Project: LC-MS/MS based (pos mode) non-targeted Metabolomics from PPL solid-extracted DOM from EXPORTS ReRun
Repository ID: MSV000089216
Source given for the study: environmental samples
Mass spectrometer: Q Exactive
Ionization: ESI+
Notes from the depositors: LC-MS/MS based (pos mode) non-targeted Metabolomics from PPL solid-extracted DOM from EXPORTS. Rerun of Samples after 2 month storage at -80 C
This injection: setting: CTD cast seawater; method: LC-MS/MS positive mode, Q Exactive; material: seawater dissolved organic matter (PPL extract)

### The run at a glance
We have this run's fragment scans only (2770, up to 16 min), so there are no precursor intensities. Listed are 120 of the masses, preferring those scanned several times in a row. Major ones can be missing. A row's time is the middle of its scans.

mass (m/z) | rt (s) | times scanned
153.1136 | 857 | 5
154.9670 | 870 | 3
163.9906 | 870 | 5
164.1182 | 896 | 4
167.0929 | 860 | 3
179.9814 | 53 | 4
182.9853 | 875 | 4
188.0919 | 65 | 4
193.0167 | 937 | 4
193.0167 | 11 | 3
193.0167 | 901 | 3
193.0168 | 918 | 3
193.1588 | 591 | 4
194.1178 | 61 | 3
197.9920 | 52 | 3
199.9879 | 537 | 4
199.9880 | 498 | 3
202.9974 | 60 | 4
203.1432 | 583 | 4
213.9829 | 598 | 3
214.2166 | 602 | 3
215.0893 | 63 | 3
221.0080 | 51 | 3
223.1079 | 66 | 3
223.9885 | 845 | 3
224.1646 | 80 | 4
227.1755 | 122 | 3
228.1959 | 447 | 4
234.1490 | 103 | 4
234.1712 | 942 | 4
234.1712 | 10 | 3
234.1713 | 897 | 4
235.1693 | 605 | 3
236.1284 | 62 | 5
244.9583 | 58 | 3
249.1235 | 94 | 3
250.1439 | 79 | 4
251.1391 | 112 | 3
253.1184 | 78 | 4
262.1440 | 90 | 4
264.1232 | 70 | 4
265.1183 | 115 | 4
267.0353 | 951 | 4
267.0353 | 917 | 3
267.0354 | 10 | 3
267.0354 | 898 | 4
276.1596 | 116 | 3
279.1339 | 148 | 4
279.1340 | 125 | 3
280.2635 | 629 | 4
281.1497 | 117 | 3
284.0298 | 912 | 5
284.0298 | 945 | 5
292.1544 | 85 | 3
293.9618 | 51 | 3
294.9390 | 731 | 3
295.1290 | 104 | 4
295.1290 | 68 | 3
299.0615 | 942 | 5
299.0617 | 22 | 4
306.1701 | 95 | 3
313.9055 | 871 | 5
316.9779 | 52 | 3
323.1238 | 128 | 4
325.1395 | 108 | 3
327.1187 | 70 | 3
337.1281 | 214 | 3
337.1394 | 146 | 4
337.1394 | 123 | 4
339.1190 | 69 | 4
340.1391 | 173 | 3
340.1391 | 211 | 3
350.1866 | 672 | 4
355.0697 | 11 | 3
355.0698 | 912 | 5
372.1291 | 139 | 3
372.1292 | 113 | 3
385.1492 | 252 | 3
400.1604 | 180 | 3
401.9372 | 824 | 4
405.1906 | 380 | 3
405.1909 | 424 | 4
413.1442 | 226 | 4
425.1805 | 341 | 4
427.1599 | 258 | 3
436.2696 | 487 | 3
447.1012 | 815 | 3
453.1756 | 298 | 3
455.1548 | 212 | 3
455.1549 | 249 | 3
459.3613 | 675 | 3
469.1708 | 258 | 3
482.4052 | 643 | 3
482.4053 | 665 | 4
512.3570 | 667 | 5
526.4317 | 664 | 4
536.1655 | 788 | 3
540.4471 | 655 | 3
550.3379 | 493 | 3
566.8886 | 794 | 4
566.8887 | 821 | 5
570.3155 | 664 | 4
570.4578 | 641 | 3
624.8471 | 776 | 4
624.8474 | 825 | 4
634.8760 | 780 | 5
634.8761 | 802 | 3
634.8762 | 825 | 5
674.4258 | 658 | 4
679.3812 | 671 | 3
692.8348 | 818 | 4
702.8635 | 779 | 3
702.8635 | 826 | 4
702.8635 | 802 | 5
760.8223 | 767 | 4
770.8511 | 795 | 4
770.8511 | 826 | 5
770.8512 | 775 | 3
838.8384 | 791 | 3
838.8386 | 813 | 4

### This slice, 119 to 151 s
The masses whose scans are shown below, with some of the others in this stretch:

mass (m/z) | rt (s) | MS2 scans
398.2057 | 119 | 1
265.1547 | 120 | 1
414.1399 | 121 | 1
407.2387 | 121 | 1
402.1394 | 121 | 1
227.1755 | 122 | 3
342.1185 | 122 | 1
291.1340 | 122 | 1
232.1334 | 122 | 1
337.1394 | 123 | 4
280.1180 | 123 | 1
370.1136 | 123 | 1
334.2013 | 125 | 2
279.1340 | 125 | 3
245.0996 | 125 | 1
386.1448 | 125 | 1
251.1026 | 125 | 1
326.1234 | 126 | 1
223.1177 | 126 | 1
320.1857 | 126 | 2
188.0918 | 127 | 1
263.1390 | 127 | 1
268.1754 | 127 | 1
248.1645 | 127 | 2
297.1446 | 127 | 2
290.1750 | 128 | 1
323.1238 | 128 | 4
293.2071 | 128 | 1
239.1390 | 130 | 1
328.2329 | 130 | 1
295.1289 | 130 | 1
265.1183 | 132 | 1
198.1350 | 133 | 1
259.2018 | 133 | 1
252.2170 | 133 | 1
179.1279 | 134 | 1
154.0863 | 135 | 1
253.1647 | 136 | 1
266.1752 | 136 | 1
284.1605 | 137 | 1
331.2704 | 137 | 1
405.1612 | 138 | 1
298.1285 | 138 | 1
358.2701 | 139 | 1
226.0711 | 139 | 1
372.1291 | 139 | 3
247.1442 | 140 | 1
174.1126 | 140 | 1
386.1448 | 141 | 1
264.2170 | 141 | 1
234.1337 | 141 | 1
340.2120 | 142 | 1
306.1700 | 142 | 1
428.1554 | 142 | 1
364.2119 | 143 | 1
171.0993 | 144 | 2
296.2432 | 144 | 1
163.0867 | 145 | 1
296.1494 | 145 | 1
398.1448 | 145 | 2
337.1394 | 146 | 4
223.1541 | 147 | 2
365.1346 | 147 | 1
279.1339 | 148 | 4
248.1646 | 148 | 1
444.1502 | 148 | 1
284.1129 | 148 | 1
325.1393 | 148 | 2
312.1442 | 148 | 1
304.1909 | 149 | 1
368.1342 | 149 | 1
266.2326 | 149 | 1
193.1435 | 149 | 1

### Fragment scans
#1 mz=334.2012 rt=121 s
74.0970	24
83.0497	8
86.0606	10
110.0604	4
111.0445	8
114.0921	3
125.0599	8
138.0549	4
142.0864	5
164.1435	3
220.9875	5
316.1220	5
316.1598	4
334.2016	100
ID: The ion is C19H28NO4+.

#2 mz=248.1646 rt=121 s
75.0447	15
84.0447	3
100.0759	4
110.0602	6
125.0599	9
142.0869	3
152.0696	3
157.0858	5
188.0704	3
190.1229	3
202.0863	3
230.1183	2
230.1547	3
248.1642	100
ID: The ion is C15H22NO2+.

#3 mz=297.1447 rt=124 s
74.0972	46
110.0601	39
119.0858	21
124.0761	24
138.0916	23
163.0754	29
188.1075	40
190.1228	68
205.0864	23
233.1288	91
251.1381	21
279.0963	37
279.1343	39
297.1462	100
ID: The ion is C14H21N2O5+.

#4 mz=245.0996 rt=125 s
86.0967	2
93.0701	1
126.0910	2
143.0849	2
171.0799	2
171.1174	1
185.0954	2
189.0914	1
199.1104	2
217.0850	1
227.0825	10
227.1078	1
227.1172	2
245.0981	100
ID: Small ions: 171.1174 C13H15+, 93.0701 C7H9+, 86.0967 C5H12N+. Commonly read as 86.0967 (leucine or isoleucine immonium), though other structures fit.

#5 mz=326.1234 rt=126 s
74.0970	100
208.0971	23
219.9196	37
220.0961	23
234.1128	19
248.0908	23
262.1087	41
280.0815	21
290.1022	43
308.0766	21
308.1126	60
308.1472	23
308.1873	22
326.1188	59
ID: The ion is C15H20NO7+.

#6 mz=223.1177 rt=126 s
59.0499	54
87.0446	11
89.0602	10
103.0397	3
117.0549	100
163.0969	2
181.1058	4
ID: Ion C9H19O6+, likely [M+H]+ of C9H18O6; structure open.
Chance of each structure for C9H18O6 [M+H]+: methyl 2-[2-[2-(2-hydroxyethoxy)ethoxy]ethoxy]acetate, COC(=O)COCCOCCOCCO, p=22%; 2-[2-(2-hydroxyethoxy)ethoxy]ethyl 2-methoxyacetate, COCC(=O)OCCOCCOCCO, p=12%; not listed, p=66%

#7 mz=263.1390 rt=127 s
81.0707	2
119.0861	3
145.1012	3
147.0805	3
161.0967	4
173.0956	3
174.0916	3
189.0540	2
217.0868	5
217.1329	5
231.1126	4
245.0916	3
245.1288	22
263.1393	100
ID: Ion C14H19N2O3+, likely [M+H]+ of C14H18N2O3; structure open.

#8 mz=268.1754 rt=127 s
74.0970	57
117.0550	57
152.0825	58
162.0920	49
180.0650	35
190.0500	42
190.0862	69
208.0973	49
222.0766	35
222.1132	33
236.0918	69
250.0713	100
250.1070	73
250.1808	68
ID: Ion formula probably C11H26NO6+. This spectrum alone may not be enough to confirm it.

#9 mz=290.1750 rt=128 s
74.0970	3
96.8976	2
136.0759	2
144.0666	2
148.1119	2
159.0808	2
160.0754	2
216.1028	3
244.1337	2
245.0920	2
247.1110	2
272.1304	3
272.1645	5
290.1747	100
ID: The ion is C17H24NO3+.

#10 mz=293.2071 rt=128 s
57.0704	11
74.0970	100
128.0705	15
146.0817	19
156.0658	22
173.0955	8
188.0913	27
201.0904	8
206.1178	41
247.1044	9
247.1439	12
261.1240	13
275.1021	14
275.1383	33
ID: Small ions: 146.0817 C6H12NO3+, 74.0970 C4H12N+, 57.0704 C4H9+.

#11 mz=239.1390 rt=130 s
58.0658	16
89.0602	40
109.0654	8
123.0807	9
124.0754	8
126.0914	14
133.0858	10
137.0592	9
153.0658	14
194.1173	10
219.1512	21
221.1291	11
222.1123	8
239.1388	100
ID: The ion is C12H19N2O3+. This scan alone may not settle the call.

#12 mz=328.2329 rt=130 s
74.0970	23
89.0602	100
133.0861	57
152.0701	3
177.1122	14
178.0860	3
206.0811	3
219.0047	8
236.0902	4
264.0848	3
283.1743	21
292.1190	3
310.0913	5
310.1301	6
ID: The ion is C14H34NO7+. Class: Organooxygen compounds.

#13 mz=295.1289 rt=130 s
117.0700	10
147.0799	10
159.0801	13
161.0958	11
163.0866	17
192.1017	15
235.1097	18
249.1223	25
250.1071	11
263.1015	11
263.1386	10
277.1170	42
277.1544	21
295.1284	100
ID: Ion formula probably C14H19N2O5+.

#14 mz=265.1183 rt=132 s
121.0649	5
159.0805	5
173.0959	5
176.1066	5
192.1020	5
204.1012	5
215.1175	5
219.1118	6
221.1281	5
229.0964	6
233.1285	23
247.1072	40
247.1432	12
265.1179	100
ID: The ion is C13H17N2O4+.

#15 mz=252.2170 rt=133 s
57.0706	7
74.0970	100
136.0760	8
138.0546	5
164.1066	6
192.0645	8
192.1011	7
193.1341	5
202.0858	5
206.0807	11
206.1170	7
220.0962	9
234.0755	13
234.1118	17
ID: Small ions: 74.0970 C4H12N+.

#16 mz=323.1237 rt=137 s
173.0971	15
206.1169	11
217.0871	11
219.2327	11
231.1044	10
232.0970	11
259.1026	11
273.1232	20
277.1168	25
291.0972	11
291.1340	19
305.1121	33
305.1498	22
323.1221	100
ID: Losses from the precursor: CH4O to 291.0972.

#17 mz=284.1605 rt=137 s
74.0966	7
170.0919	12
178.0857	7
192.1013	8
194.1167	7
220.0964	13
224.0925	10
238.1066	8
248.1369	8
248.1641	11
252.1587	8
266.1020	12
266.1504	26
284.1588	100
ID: Losses from the precursor: H2O to 266.1504. Small ions: 74.0966 C4H12N+.

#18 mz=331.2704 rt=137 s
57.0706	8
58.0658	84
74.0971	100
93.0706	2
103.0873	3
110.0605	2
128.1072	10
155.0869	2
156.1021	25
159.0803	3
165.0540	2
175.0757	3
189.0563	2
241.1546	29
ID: Small ions: 156.1021 C8H14NO2+, 128.1072 C7H14NO+, 74.0971 C4H12N+.

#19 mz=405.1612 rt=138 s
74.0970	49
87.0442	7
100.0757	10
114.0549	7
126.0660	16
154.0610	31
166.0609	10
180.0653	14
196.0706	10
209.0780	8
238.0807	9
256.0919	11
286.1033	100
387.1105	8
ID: Small ions: 114.0549 C5H8NO2+, 100.0757 C5H10NO+, 87.0442 C4H7O2+, 74.0970 C4H12N+.

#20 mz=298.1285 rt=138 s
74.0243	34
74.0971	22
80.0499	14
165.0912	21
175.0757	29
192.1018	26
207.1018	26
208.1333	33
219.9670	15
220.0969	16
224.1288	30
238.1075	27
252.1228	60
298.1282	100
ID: Ion C14H20NO6+, likely [M+H]+ of C14H19NO6; structure open. Class: Carboxylic acids and derivatives.

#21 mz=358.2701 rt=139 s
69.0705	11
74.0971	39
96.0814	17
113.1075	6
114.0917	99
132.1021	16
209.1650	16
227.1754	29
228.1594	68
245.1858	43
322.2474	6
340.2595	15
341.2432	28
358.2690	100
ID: Small ions: 132.1021 C6H14NO2+, 114.0917 C6H12NO+, 96.0814 C6H10N+, 74.0971 C4H12N+, 69.0705 C5H9+.

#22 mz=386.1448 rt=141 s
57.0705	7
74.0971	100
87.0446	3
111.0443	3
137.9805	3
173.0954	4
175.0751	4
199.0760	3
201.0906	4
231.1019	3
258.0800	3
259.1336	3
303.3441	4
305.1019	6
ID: Ion formula probably C17H24NO9+. This scan alone may not settle the call.

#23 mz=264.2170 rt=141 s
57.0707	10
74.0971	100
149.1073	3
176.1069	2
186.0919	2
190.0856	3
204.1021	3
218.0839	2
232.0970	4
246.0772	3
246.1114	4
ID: Ion formula probably C13H30NO4+.

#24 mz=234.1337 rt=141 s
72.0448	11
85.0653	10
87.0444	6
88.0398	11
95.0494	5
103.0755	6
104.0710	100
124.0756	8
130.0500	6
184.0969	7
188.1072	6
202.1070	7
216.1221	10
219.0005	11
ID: Tentatively Methyl pantothenate, COC(=O)CCNC(=O)C(O)C(C)(C)CO (C10H19NO5, [M+H]+). Class: Carboxylic acids and derivatives.
Chance of each structure for C10H19NO5 [M+H]+: Methyl pantothenate, COC(=O)CCNC(=O)C(O)C(C)(C)CO, p=62%; not listed, p=38%

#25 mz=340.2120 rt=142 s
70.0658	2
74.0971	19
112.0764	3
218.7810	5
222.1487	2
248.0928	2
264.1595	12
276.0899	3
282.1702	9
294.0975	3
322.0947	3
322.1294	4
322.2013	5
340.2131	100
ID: Ion formula probably C18H30NO5+.

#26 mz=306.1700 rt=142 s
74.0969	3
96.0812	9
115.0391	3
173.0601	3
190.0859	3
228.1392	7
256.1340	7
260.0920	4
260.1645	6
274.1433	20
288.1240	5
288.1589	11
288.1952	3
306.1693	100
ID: Ion C17H24NO4+, likely [M+H]+ of C17H23NO4; structure open.

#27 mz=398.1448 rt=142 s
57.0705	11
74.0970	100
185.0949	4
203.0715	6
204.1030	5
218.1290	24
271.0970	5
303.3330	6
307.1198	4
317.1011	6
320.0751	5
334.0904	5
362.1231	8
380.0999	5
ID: Ion formula probably C18H24NO9+. This scan alone may not settle the call.

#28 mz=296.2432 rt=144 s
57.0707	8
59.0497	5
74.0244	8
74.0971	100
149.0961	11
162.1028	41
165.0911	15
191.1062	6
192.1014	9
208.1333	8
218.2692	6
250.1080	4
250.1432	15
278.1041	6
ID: Small ions: 74.0971 C4H12N+.

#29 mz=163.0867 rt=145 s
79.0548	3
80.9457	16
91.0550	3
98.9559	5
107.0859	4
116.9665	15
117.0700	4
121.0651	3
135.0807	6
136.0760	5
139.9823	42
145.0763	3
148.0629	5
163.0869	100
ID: Ion formula probably C9H11N2O+.

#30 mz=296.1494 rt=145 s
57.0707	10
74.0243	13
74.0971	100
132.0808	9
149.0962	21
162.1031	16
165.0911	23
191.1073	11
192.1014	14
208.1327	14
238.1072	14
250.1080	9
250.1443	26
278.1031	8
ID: Tentative formulas, best first: C15H22NO5+, score 0.88. The first would be C15H21NO5 as [M+H]+. Losses from the precursor: CH2O2 to 250.1443. Small ions: 149.0962 C10H13O+, 132.0808 C9H10N+, 74.0971 C4H12N+, 74.0243 C2H4NO2+.

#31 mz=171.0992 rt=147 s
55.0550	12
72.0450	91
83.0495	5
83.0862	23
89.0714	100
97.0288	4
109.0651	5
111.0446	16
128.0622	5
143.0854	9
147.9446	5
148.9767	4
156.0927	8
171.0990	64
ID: Small ions: 111.0446 C6H7O2+.

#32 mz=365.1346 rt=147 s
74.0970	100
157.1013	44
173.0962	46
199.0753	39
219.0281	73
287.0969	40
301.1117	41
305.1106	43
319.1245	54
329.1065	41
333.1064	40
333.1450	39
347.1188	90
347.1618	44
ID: Small ions: 173.0962 C12H13O+, 157.1013 C12H13+, 74.0970 C4H12N+.

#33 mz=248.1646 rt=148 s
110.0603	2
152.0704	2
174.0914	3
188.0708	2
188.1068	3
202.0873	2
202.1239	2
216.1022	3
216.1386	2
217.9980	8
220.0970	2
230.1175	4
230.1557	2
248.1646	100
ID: Ion C15H22NO2+, likely [M+H]+ of C15H21NO2; structure open.

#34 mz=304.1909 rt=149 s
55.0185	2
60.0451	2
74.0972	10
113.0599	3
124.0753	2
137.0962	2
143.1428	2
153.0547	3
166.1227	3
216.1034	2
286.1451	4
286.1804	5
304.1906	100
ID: Ion formula probably C18H26NO3+.

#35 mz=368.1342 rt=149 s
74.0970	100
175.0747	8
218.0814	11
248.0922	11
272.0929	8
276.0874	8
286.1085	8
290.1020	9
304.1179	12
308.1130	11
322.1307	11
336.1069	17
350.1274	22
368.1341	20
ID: Ion formula probably C17H22NO8+.
Chance of each structure for C17H21NO8 [M+H]+: COC(=O)C=C(Nc1cc(CCC(=O)O)c(OC)c(OC)c1)C(=O)OC, p=10%; not listed, p=90%

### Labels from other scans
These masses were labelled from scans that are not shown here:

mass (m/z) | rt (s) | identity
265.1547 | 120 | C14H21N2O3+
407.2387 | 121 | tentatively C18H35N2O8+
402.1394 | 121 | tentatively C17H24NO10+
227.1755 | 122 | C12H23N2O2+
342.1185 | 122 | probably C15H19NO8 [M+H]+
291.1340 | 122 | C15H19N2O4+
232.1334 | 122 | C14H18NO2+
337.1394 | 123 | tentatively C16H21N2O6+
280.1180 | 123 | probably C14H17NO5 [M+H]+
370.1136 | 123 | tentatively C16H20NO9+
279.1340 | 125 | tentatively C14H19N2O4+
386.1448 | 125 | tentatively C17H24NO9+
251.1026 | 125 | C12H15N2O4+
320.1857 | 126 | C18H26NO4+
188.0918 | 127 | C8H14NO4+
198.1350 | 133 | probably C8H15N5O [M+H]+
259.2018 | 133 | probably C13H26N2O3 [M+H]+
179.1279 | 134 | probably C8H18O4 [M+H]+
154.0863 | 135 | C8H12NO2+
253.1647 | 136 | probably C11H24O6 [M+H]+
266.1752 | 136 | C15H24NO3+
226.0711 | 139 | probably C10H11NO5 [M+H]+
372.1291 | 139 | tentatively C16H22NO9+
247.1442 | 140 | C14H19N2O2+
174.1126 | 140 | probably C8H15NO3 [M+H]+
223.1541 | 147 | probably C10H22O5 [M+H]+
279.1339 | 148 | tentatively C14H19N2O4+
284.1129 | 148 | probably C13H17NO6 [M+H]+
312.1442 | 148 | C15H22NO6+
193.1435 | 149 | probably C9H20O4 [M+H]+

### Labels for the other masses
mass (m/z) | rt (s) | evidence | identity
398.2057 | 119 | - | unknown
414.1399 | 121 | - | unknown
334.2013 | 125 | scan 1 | C19H28NO4+
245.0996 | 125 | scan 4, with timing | probably [M+Na]+ of the molecule that gives 223.1177 (C9H18O6)
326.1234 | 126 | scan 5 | C15H20NO7+
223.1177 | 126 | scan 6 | probably C9H18O6 [M+H]+
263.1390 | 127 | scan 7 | probably C14H18N2O3 [M+H]+
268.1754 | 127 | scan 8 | tentatively C11H26NO6+
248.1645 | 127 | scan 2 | C15H22NO2+
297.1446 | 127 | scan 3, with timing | probably [M+NH4]+ of the molecule that gives 280.1180 (C14H17NO5)
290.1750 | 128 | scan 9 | C17H24NO3+
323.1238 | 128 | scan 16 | unknown
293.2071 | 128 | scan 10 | unknown
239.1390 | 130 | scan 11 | probably C12H19N2O3+
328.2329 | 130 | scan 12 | C14H34NO7+, in a PEG-type series, so probably a contaminant
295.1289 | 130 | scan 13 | tentatively C14H19N2O5+
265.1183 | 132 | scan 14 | probably C13H17N2O4+
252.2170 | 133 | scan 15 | unknown
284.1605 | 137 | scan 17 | unknown
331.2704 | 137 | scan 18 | unknown
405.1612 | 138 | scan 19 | unknown
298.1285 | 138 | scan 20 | probably C14H19NO6 [M+H]+
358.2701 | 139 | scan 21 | unknown
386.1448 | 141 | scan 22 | tentatively C17H24NO9+
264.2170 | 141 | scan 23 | tentatively C13H30NO4+
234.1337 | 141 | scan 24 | tentatively Methyl pantothenate, C10H19NO5 [M+H]+
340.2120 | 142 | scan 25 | tentatively C18H30NO5+
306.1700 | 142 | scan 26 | probably C17H23NO4 [M+H]+
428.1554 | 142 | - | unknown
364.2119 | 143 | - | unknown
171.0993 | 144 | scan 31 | unknown
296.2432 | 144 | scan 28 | unknown
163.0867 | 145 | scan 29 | tentatively C9H11N2O+
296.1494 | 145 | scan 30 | unknown
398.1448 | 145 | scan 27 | tentatively C18H24NO9+
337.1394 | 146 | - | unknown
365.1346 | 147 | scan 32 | unknown
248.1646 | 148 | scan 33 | probably C15H21NO2 [M+H]+
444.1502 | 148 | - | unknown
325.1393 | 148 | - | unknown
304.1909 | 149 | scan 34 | tentatively C18H26NO3+
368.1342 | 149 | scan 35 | tentatively C17H22NO8+
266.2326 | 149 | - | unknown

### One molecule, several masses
- At 123 s, 2 masses probably come from one molecule, C14H17NO5: 280.1180 [M+H]+ and 297.1446 [M+NH4]+.
- At 126 s, 2 masses probably come from one molecule, C9H18O6: 223.1177 [M+H]+ and 245.0996 [M+Na]+.